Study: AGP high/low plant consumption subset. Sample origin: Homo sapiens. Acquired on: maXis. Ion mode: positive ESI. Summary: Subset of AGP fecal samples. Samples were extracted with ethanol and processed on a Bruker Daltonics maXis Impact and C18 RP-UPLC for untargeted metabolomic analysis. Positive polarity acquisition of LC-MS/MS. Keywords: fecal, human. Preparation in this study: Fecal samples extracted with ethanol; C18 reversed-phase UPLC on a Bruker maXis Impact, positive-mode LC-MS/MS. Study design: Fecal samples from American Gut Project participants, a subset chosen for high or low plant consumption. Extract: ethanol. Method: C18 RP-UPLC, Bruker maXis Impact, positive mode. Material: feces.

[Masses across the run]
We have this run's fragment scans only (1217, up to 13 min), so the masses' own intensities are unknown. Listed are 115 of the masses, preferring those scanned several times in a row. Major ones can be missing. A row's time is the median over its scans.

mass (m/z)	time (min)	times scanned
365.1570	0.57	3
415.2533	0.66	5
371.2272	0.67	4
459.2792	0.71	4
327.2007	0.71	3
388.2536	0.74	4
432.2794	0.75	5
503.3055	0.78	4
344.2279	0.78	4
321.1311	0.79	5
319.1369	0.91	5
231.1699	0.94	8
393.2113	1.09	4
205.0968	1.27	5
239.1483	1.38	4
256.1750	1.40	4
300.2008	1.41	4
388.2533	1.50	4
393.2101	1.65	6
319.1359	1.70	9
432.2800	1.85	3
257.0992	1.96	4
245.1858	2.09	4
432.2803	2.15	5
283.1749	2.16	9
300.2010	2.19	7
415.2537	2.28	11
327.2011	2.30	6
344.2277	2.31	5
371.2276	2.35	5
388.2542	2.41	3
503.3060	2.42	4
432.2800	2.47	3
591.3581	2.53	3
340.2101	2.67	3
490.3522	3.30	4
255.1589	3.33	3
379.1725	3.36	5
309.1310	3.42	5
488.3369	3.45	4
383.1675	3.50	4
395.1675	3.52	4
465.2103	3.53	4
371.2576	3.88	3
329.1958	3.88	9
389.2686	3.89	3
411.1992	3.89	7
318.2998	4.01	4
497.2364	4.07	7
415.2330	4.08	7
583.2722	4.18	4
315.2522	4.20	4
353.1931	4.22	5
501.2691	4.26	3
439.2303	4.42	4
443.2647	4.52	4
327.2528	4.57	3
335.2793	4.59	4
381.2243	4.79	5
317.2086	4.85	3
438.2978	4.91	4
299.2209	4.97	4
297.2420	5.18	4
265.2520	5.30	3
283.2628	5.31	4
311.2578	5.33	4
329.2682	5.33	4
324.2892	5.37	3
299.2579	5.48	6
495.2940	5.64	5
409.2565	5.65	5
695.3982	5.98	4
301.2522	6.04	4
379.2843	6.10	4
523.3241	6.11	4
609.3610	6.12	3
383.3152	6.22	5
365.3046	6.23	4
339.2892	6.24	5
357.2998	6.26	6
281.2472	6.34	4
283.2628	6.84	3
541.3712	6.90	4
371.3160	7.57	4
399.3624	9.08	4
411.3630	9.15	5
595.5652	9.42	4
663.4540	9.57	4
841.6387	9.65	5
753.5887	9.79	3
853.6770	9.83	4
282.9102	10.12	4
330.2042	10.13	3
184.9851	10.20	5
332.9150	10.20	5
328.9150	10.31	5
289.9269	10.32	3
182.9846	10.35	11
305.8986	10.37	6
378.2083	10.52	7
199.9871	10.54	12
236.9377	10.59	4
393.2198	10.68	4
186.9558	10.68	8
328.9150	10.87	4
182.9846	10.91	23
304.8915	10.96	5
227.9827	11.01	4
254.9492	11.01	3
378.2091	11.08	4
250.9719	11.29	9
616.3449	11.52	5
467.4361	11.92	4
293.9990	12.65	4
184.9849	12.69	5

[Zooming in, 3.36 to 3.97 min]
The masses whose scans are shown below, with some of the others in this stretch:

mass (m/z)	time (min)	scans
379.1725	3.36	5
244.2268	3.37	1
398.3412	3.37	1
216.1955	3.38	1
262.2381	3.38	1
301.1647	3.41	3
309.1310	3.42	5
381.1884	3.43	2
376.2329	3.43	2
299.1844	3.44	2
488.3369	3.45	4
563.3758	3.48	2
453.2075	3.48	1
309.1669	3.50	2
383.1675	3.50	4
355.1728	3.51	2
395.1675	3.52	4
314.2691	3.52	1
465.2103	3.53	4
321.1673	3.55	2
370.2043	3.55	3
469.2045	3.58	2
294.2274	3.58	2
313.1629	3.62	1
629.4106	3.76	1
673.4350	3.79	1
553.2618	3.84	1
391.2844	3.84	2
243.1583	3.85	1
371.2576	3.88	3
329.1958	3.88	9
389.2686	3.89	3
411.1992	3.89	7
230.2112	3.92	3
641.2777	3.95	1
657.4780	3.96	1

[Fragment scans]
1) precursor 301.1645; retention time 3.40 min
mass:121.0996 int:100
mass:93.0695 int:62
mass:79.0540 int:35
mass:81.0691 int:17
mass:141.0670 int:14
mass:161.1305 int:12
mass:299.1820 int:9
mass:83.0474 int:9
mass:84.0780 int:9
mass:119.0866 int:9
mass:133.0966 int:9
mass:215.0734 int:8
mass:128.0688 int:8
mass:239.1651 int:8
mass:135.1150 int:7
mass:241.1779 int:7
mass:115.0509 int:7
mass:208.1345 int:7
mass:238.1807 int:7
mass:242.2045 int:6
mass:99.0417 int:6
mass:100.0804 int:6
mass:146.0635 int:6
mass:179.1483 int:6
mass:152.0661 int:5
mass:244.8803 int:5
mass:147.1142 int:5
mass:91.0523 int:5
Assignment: The ion is C15H25O6+.
Peak formulas, by exact mass:
  79.0540 C6H7+
  81.0691 C6H9+
  93.0695 C7H9+
  121.0996 C9H13+ (C6H12O6 lost)
  135.1150 C10H15+ (C5H10O6 lost)
  161.1305 C12H17+ (C3H8O6 lost)

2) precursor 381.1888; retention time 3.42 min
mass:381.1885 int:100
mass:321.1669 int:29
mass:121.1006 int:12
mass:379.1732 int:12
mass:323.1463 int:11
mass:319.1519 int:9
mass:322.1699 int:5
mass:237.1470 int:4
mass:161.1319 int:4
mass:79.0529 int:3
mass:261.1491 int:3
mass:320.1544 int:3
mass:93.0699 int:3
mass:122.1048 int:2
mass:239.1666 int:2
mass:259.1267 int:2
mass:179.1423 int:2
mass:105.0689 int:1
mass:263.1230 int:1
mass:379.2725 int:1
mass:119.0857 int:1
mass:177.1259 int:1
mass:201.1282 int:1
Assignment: Ion C18H30NaO7+, likely [M+Na]+ of C18H30O7; structure open.
Structure candidates for C18H30O7 [M+Na]+, most likely first:
  0.16 2-[6-(2,4-diacetyloxybutyl)-3-methyloxan-2-yl]ethyl acetate, CC(=O)OCCC(CC1CCC(C)C(CCOC(C)=O)O1)OC(C)=O
  0.84 something else
Peak formulas, by exact mass:
  79.0529 C6H7+
  93.0699 C7H9+
  105.0689 C8H9+
  121.1006 C9H13+
  161.1319 C12H17+
  179.1423 C12H19O+
  237.1470 C14H21O3+ (C4H9NaO4 lost)
  263.1230 C13H20NaO4+ (C5H10O3 lost)
  381.1885 precursor

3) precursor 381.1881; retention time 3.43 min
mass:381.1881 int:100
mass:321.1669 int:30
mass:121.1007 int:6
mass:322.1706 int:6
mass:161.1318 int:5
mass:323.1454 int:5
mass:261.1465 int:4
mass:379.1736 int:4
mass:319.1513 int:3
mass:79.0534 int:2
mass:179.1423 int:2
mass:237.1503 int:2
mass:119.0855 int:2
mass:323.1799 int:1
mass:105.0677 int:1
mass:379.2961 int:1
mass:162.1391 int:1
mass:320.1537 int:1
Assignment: Ion C18H30NaO7+, likely [M+Na]+ of C18H30O7; structure open.
Structure candidates for C18H30O7 [M+Na]+, most likely first:
  0.16 2-[6-(2,4-diacetyloxybutyl)-3-methyloxan-2-yl]ethyl acetate, CC(=O)OCCC(CC1CCC(C)C(CCOC(C)=O)O1)OC(C)=O
  0.84 something else
Peak formulas, by exact mass:
  79.0534 C6H7+
  119.0855 C9H11+
  121.1007 C9H13+
  161.1318 C12H17+
  179.1423 C12H19O+
  261.1465 C16H21O3+
  323.1799 C16H28NaO5+ (C2H2O2 lost)
  381.1881 precursor

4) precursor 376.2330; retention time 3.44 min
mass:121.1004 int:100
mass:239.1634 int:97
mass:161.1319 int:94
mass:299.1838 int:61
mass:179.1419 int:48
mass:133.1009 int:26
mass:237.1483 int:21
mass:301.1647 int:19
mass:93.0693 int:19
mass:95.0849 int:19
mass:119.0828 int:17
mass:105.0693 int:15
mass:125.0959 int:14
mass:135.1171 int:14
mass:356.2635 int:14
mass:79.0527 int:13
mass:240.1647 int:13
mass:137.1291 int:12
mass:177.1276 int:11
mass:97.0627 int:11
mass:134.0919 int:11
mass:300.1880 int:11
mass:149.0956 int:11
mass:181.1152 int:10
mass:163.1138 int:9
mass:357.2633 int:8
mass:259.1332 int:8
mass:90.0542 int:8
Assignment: Elutes with scan 2, and the two masses fit one molecule, C18H30O7, as [M+Na]+ there and [M+NH4]+ here. So this ion is probably C18H34NO7+.
Peak formulas, by exact mass:
  79.0527 C6H7+
  93.0693 C7H9+
  95.0849 C7H11+
  105.0693 C8H9+
  121.1004 C9H13+
  125.0959 C8H13O+
  133.1009 C10H13+
  149.0956 C10H13O+
  161.1319 C12H17+
  179.1419 C12H19O+ (C6H15NO6 lost)
  239.1634 C14H23O3+ (C4H11NO4 lost)
  299.1838 C16H27O5+ (C2H7NO2 lost)

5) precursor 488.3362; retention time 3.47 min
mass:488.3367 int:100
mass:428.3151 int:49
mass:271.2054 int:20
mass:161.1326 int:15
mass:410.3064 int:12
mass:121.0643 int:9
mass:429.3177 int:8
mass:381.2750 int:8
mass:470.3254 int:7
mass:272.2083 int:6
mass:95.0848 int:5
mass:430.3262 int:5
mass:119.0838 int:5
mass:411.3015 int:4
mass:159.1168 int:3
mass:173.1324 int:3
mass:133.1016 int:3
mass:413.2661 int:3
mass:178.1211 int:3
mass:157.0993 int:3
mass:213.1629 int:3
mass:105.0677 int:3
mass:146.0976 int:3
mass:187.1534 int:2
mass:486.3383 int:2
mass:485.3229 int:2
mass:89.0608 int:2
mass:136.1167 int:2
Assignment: Ion C29H46NO5+, likely [M+H]+ of C29H45NO5; structure open.
Peak formulas, by exact mass:
  95.0848 C7H11+
  119.0838 C9H11+
  121.0643 C8H9O+
  157.0993 C12H13+
  178.1211 C11H16NO+
  213.1629 C16H21+
  271.2054 C19H27O+
  381.2750 C26H37O2+ (C3H9NO3 lost)
  413.2661 C26H37O4+ (C3H9NO lost)
  428.3151 C27H42NO3+ (C2H4O2 lost)
  470.3254 C29H44NO4+ (H2O lost)
  488.3367 precursor

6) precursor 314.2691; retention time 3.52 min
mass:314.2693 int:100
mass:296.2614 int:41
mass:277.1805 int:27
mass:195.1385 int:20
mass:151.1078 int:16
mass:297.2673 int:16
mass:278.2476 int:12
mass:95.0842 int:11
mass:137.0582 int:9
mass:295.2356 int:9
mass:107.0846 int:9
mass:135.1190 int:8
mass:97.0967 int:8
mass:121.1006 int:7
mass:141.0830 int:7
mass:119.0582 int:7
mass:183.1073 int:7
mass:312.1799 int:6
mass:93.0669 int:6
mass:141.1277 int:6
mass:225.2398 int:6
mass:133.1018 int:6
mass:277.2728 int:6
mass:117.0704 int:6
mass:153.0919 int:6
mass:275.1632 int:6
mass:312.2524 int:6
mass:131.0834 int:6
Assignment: Precursor loses 2 H2O to 278.2476. Small ions: 107.0846 C8H11+, 95.0842 C7H11+.

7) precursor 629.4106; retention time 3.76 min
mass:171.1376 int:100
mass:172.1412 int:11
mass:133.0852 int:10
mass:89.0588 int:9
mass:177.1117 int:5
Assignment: [M+H]+ of C30H60O13; best candidate, uncertain: CCCCCCCC(=O)OCCOCCOCCOCCOCCOCCOCCOCCOCCOCCOCCO.
Structure candidates for C30H60O13 [M+H]+, most likely first:
  0.68 CCCCCCCC(=O)OCCOCCOCCOCCOCCOCCOCCOCCOCCOCCOCCO
  0.07 CCCCC(CC)C(=O)OCCOCCOCCOCCOCCOCCOCCOCCOCCOCCOCCO
  0.25 something else
Peak formulas, by exact mass:
  89.0588 C4H9O2+
  133.0852 C6H13O3+
  171.1376 C10H19O2+
  177.1117 C8H17O4+

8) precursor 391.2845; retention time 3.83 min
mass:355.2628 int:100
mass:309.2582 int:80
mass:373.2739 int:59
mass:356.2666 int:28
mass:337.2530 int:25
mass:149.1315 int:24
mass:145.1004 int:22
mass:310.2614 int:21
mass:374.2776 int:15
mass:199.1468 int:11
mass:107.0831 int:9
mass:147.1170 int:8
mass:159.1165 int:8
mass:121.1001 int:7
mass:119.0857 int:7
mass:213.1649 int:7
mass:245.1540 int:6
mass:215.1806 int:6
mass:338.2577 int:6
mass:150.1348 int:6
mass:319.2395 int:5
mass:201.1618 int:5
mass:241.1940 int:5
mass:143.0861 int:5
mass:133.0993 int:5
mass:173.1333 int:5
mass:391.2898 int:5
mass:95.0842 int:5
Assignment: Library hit: 12-Ketolithocholic acid; C24H38O4; [M+H]+; CC12C(=O)CC3C(CCC4CC(O)CCC43C)C1CCC2C(C)CCC(=O)O.
Peak formulas, by exact mass:
  95.0842 C7H11+
  119.0857 C9H11+
  121.1001 C9H13+
  133.0993 C10H13+
  145.1004 C11H13+
  149.1315 C11H17+
  159.1165 C12H15+
  199.1468 C15H19+ (C9H20O4 lost)
  201.1618 C15H21+ (C9H18O4 lost)
  241.1940 C18H25+ (C6H14O4 lost)
  319.2395 C24H31+
  355.2628 C24H35O2+ (2 H2O lost)

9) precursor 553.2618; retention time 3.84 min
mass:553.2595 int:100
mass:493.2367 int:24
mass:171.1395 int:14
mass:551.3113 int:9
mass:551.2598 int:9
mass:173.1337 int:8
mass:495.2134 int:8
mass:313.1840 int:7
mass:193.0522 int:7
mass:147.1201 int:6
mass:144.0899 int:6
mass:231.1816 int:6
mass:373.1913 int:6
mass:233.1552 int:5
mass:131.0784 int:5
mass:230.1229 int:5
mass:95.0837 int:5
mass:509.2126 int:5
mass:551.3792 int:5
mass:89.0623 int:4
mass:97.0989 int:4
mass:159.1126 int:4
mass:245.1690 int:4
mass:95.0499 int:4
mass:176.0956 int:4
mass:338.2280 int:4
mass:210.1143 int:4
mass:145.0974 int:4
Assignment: Tentative composition C26H42NaO11+. This scan alone may not settle the call.

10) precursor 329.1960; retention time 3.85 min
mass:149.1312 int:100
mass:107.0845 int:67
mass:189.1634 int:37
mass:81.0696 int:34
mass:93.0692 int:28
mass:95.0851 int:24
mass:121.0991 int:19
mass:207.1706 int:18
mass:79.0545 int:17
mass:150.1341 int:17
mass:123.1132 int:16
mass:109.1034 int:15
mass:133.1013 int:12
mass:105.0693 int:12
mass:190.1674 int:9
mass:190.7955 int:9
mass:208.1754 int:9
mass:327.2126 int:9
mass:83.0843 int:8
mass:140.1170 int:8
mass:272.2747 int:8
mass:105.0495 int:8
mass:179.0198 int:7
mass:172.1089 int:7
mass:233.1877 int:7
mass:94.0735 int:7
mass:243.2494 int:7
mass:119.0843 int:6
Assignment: Ion C17H29O6+, likely [M+H]+ of C17H28O6; structure open.
Peak formulas, by exact mass:
  79.0545 C6H7+
  81.0696 C6H9+
  83.0843 C6H11+
  93.0692 C7H9+
  95.0851 C7H11+
  105.0693 C8H9+
  107.0845 C8H11+
  119.0843 C9H11+
  133.1013 C10H13+ (C7H16O6 lost)
  149.1312 C11H17+ (C6H12O6 lost)
  189.1634 C14H21+ (C3H8O6 lost)
  233.1877 C16H25O+ (CH4O5 lost)

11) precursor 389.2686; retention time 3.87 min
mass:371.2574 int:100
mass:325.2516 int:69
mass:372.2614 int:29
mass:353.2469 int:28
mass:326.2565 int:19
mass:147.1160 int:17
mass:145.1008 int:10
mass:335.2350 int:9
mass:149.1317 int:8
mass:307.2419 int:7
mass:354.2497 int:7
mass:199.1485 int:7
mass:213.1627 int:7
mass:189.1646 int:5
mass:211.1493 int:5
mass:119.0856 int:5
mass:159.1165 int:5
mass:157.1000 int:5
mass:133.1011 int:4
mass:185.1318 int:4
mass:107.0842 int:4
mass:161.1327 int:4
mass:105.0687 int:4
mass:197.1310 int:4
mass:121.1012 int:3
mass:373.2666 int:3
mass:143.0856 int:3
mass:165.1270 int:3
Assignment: The ion is C24H37O4+.
Peak formulas, by exact mass:
  119.0856 C9H11+
  133.1011 C10H13+
  145.1008 C11H13+
  147.1160 C11H15+
  149.1317 C11H17+
  157.1000 C12H13+
  159.1165 C12H15+
  213.1627 C16H21+ (C8H16O4 lost)
  325.2516 C23H33O+ (CH2O2 + H2O lost)
  335.2350 C24H31O+ (3 H2O lost)
  353.2469 C24H33O2+ (2 H2O lost)
  371.2574 C24H35O3+ (H2O lost)

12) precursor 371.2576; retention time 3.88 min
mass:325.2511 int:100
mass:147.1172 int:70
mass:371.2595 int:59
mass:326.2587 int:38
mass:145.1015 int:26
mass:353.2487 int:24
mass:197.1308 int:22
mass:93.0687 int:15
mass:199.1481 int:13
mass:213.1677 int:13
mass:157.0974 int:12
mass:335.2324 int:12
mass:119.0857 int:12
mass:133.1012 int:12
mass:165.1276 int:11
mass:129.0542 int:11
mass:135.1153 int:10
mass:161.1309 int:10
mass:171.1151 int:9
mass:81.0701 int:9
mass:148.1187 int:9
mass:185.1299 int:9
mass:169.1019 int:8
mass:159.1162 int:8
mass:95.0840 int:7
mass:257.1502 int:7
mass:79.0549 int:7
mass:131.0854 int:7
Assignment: Precursor loses CH2O2 to 325.2511. Small ions: 171.1151 C13H15+, 161.1309 C12H17+, 159.1162 C12H15+, 135.1153 C10H15+, 133.1012 C10H13+, 131.0854 C10H11+, 129.0542 C6H9O3+, 95.0840 C7H11+, 93.0687 C7H9+, 81.0701 C6H9+.

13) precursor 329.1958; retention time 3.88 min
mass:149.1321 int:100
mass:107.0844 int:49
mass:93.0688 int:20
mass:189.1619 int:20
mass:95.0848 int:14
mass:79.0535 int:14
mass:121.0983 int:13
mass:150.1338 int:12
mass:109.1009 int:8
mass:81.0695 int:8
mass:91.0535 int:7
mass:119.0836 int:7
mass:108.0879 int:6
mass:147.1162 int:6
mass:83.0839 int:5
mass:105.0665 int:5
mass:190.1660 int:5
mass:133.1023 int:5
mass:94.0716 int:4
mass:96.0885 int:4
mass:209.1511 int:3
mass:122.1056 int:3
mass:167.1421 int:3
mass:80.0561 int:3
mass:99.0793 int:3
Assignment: Ion C17H29O6+, likely [M+H]+ of C17H28O6; structure open.
Peak formulas, by exact mass:
  79.0535 C6H7+
  81.0695 C6H9+
  91.0535 C7H7+
  93.0688 C7H9+
  95.0848 C7H11+
  107.0844 C8H11+
  109.1009 C8H13+
  147.1162 C11H15+ (C6H14O6 lost)
  149.1321 C11H17+ (C6H12O6 lost)
  189.1619 C14H21+ (C3H8O6 lost)

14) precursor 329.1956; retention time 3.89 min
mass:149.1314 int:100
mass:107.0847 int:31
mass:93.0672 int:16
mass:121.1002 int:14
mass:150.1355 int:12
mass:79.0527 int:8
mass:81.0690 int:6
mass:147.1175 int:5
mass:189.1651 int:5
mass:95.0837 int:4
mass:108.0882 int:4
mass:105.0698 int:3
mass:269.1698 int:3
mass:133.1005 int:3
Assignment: Ion C17H29O6+, likely [M+H]+ of C17H28O6; structure open.
Peak formulas, by exact mass:
  81.0690 C6H9+
  107.0847 C8H11+
  121.1002 C9H13+
  149.1314 C11H17+ (C6H12O6 lost)

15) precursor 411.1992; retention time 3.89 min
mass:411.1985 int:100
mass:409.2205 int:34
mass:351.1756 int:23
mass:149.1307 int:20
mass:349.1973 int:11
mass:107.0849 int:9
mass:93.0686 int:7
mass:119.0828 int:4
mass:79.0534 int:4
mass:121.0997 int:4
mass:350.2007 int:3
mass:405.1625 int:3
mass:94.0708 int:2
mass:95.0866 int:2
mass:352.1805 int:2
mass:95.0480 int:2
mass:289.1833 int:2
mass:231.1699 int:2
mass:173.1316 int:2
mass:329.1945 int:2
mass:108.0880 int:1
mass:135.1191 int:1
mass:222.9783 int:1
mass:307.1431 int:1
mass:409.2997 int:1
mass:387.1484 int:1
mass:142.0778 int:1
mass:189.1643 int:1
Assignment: Ion C19H32NaO8+, likely [M+Na]+ of C19H32O8; structure open.
Peak formulas, by exact mass:
  79.0534 C6H7+
  93.0686 C7H9+
  95.0480 C6H7O+
  107.0849 C8H11+
  121.0997 C9H13+
  149.1307 C11H17+
  173.1316 C13H17+
  231.1699 C14H24NaO+ (C5H8O7 lost)
  329.1945 C17H29O6+ (C2H3NaO2 lost)
  349.1973 C18H30NaO5+ (CH2O3 lost)
  351.1756 C17H28NaO6+ (C2H4O2 lost)
  411.1985 precursor

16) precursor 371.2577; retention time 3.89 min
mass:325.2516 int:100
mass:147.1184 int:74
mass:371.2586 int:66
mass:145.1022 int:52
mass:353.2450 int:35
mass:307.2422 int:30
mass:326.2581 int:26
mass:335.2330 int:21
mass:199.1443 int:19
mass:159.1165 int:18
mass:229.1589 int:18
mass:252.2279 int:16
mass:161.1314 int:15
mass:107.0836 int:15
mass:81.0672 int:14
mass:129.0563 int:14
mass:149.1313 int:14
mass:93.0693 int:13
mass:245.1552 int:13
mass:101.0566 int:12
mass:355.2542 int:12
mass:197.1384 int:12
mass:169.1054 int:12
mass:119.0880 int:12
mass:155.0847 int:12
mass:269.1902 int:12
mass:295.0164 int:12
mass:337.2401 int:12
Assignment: Precursor loses H2O to 353.2450, CH2O2 to 325.2516. Small ions: 161.1314 C12H17+, 159.1165 C12H15+, 155.0847 C12H11+, 149.1313 C11H17+, 93.0693 C7H9+.

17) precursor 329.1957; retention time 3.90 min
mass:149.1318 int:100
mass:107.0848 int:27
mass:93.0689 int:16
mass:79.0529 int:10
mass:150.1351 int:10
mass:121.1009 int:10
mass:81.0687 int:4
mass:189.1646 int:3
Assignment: Ion C17H29O6+, likely [M+H]+ of C17H28O6; structure open.
Peak formulas, by exact mass:
  79.0529 C6H7+
  93.0689 C7H9+
  107.0848 C8H11+
  121.1009 C9H13+
  149.1318 C11H17+ (C6H12O6 lost)

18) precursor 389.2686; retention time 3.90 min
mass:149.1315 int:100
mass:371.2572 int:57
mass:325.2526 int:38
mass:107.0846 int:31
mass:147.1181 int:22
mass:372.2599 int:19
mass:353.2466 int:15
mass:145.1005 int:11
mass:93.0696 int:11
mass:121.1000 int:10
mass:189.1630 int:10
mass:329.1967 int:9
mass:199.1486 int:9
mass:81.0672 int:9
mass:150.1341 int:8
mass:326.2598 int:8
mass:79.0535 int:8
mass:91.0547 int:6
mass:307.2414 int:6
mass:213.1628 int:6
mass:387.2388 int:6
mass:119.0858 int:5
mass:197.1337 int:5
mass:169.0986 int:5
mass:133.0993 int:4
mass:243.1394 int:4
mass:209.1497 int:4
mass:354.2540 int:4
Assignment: Ion C24H37O4+, likely [M+H]+ of C24H36O4; structure open. Likely class: Steroids and steroid derivatives.
Structure candidates for C24H36O4 [M+H]+, most likely first:
  0.35 3,12-Diketocholanic acid, CC(CCC(=O)O)C1CCC2C3CCC4CC(=O)CCC4(C)C3CC(=O)C12C
  0.04 7,12-Dioxo-5beta-cholan-24-oic acid, CC(CCC(=O)O)C1CCC2C3C(=O)CC4CCCCC4(C)C3CC(=O)C12C
  0.03 3,11-Dioxo-5beta-cholan-24-oic Acid, CC(CCC(=O)O)C1CCC2C3CCC4CC(=O)CCC4(C)C3C(=O)CC12C
  0.58 something else
Peak formulas, by exact mass:
  79.0535 C6H7+
  93.0696 C7H9+
  107.0846 C8H11+
  121.1000 C9H13+
  133.0993 C10H13+
  145.1005 C11H13+
  149.1315 C11H17+
  189.1630 C14H21+
  213.1628 C16H21+ (C8H16O4 lost)
  307.2414 C23H31+
  353.2466 C24H33O2+ (2 H2O lost)
  371.2572 C24H35O3+ (H2O lost)

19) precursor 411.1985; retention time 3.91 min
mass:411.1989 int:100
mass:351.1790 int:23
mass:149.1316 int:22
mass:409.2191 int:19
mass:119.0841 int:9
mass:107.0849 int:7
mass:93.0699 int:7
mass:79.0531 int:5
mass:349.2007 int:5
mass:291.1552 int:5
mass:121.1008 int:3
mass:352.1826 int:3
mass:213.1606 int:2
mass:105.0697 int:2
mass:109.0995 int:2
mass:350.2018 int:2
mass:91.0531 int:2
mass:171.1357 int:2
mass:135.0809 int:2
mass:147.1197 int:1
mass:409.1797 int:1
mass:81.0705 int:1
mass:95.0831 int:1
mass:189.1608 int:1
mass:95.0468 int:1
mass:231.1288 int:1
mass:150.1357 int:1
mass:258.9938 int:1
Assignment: Ion C19H32NaO8+, likely [M+Na]+ of C19H32O8; structure open.
Peak formulas, by exact mass:
  79.0531 C6H7+
  91.0531 C7H7+
  93.0699 C7H9+
  95.0468 C4H8NaO+
  105.0697 C8H9+
  107.0849 C8H11+
  109.0995 C8H13+
  119.0841 C9H11+
  121.1008 C9H13+
  149.1316 C11H17+
  291.1552 C15H24NaO4+ (C4H8O4 lost)
  351.1790 C19H27O6+
  411.1989 precursor

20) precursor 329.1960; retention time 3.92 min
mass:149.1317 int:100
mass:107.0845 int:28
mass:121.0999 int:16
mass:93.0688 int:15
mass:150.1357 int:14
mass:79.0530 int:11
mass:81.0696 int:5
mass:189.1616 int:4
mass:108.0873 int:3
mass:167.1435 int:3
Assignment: Ion C17H29O6+, likely [M+H]+ of C17H28O6; structure open. Likely class: Carboxylic acids and derivatives.
Peak formulas, by exact mass:
  79.0530 C6H7+
  81.0696 C6H9+
  93.0688 C7H9+
  107.0845 C8H11+
  121.0999 C9H13+
  149.1317 C11H17+ (C6H12O6 lost)

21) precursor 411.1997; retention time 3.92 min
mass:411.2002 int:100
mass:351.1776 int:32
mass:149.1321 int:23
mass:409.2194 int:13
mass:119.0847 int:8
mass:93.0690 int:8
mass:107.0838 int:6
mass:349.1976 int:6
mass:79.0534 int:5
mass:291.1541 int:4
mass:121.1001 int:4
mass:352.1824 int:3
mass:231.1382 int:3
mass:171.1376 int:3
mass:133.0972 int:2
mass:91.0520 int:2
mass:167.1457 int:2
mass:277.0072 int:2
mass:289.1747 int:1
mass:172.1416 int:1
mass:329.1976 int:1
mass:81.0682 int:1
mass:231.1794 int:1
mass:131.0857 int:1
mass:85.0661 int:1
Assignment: Precursor loses C2H4O2 to 351.1776. Small ions: 171.1376 C10H19O2+, 149.1321 C11H17+, 121.1001 C9H13+, 119.0847 C9H11+, 93.0690 C7H9+, 79.0534 C6H7+.

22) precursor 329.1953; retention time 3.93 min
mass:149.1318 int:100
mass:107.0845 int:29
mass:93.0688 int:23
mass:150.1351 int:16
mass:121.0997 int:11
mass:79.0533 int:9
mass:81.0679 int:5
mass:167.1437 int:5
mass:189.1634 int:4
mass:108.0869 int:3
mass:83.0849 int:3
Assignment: Ion C17H29O6+, likely [M+H]+ of C17H28O6; structure open.
Peak formulas, by exact mass:
  79.0533 C6H7+
  93.0688 C7H9+
  107.0845 C8H11+
  121.0997 C9H13+
  149.1318 C11H17+ (C6H12O6 lost)

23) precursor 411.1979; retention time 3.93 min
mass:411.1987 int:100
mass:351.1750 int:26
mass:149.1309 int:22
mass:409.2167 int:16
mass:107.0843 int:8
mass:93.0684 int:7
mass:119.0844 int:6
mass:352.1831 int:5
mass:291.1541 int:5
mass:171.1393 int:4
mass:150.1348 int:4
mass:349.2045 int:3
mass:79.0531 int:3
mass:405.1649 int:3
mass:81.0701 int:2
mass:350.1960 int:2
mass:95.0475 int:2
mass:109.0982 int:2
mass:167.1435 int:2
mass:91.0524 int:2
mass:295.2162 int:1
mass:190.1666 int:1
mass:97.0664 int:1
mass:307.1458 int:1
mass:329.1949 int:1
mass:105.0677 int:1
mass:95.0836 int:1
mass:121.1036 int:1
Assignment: Ion C19H32NaO8+, likely [M+Na]+ of C19H32O8; structure open.
Peak formulas, by exact mass:
  79.0531 C6H7+
  81.0701 C6H9+
  93.0684 C7H9+
  107.0843 C8H11+
  119.0844 C9H11+
  149.1309 C11H17+
  291.1541 C15H24NaO4+ (C4H8O4 lost)
  329.1949 C17H29O6+ (C2H3NaO2 lost)
  351.1750 C17H28NaO6+ (C2H4O2 lost)
  411.1987 precursor

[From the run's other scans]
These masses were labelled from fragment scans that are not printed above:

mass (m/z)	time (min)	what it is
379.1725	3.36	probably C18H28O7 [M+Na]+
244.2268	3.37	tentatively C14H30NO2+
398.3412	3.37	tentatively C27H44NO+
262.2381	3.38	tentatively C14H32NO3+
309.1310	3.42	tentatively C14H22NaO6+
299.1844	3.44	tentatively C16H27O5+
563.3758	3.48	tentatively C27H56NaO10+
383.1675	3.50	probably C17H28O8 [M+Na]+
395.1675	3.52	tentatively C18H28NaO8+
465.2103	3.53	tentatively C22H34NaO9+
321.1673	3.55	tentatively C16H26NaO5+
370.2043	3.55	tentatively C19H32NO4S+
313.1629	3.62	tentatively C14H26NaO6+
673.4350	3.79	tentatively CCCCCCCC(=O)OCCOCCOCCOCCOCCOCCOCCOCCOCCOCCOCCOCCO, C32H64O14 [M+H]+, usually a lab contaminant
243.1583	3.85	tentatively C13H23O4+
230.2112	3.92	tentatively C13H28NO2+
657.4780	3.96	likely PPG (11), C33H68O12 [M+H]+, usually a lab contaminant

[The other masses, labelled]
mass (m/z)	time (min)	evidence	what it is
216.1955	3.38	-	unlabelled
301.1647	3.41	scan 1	C15H25O6+
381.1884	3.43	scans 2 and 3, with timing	probably [M+Na]+ of the molecule that gives 376.2329 (C18H30O7)
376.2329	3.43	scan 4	probably C18H30O7 [M+NH4]+
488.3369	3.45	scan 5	probably C29H45NO5 [M+H]+
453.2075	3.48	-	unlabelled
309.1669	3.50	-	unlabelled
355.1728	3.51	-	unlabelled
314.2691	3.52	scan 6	unlabelled
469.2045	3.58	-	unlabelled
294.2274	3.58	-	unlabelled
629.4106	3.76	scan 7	tentatively CCCCCCCC(=O)OCCOCCOCCOCCOCCOCCOCCOCCOCCOCCOCCO, C30H60O13 [M+H]+, usually a lab contaminant
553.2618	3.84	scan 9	tentatively C26H42NaO11+
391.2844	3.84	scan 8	putatively 12-Ketolithocholic acid, C24H38O4 [M+H]+
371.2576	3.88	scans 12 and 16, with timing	probably [M+H-H2O]+ of the molecule that gives 389.2686 (C24H36O4)
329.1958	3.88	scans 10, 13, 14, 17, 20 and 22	probably C17H28O6 [M+H]+
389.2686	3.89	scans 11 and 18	probably C24H36O4 [M+H]+
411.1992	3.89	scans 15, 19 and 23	probably C19H32O8 [M+Na]+
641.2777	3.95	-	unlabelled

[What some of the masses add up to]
- At 3.43 min, 2 masses probably come from one molecule, C18H30O7: 376.2329 [M+NH4]+ and 381.1884 [M+Na]+.
- At 3.89 min, 2 masses probably come from one molecule, C24H36O4: 389.2686 [M+H]+ and 371.2576 [M+H-H2O]+.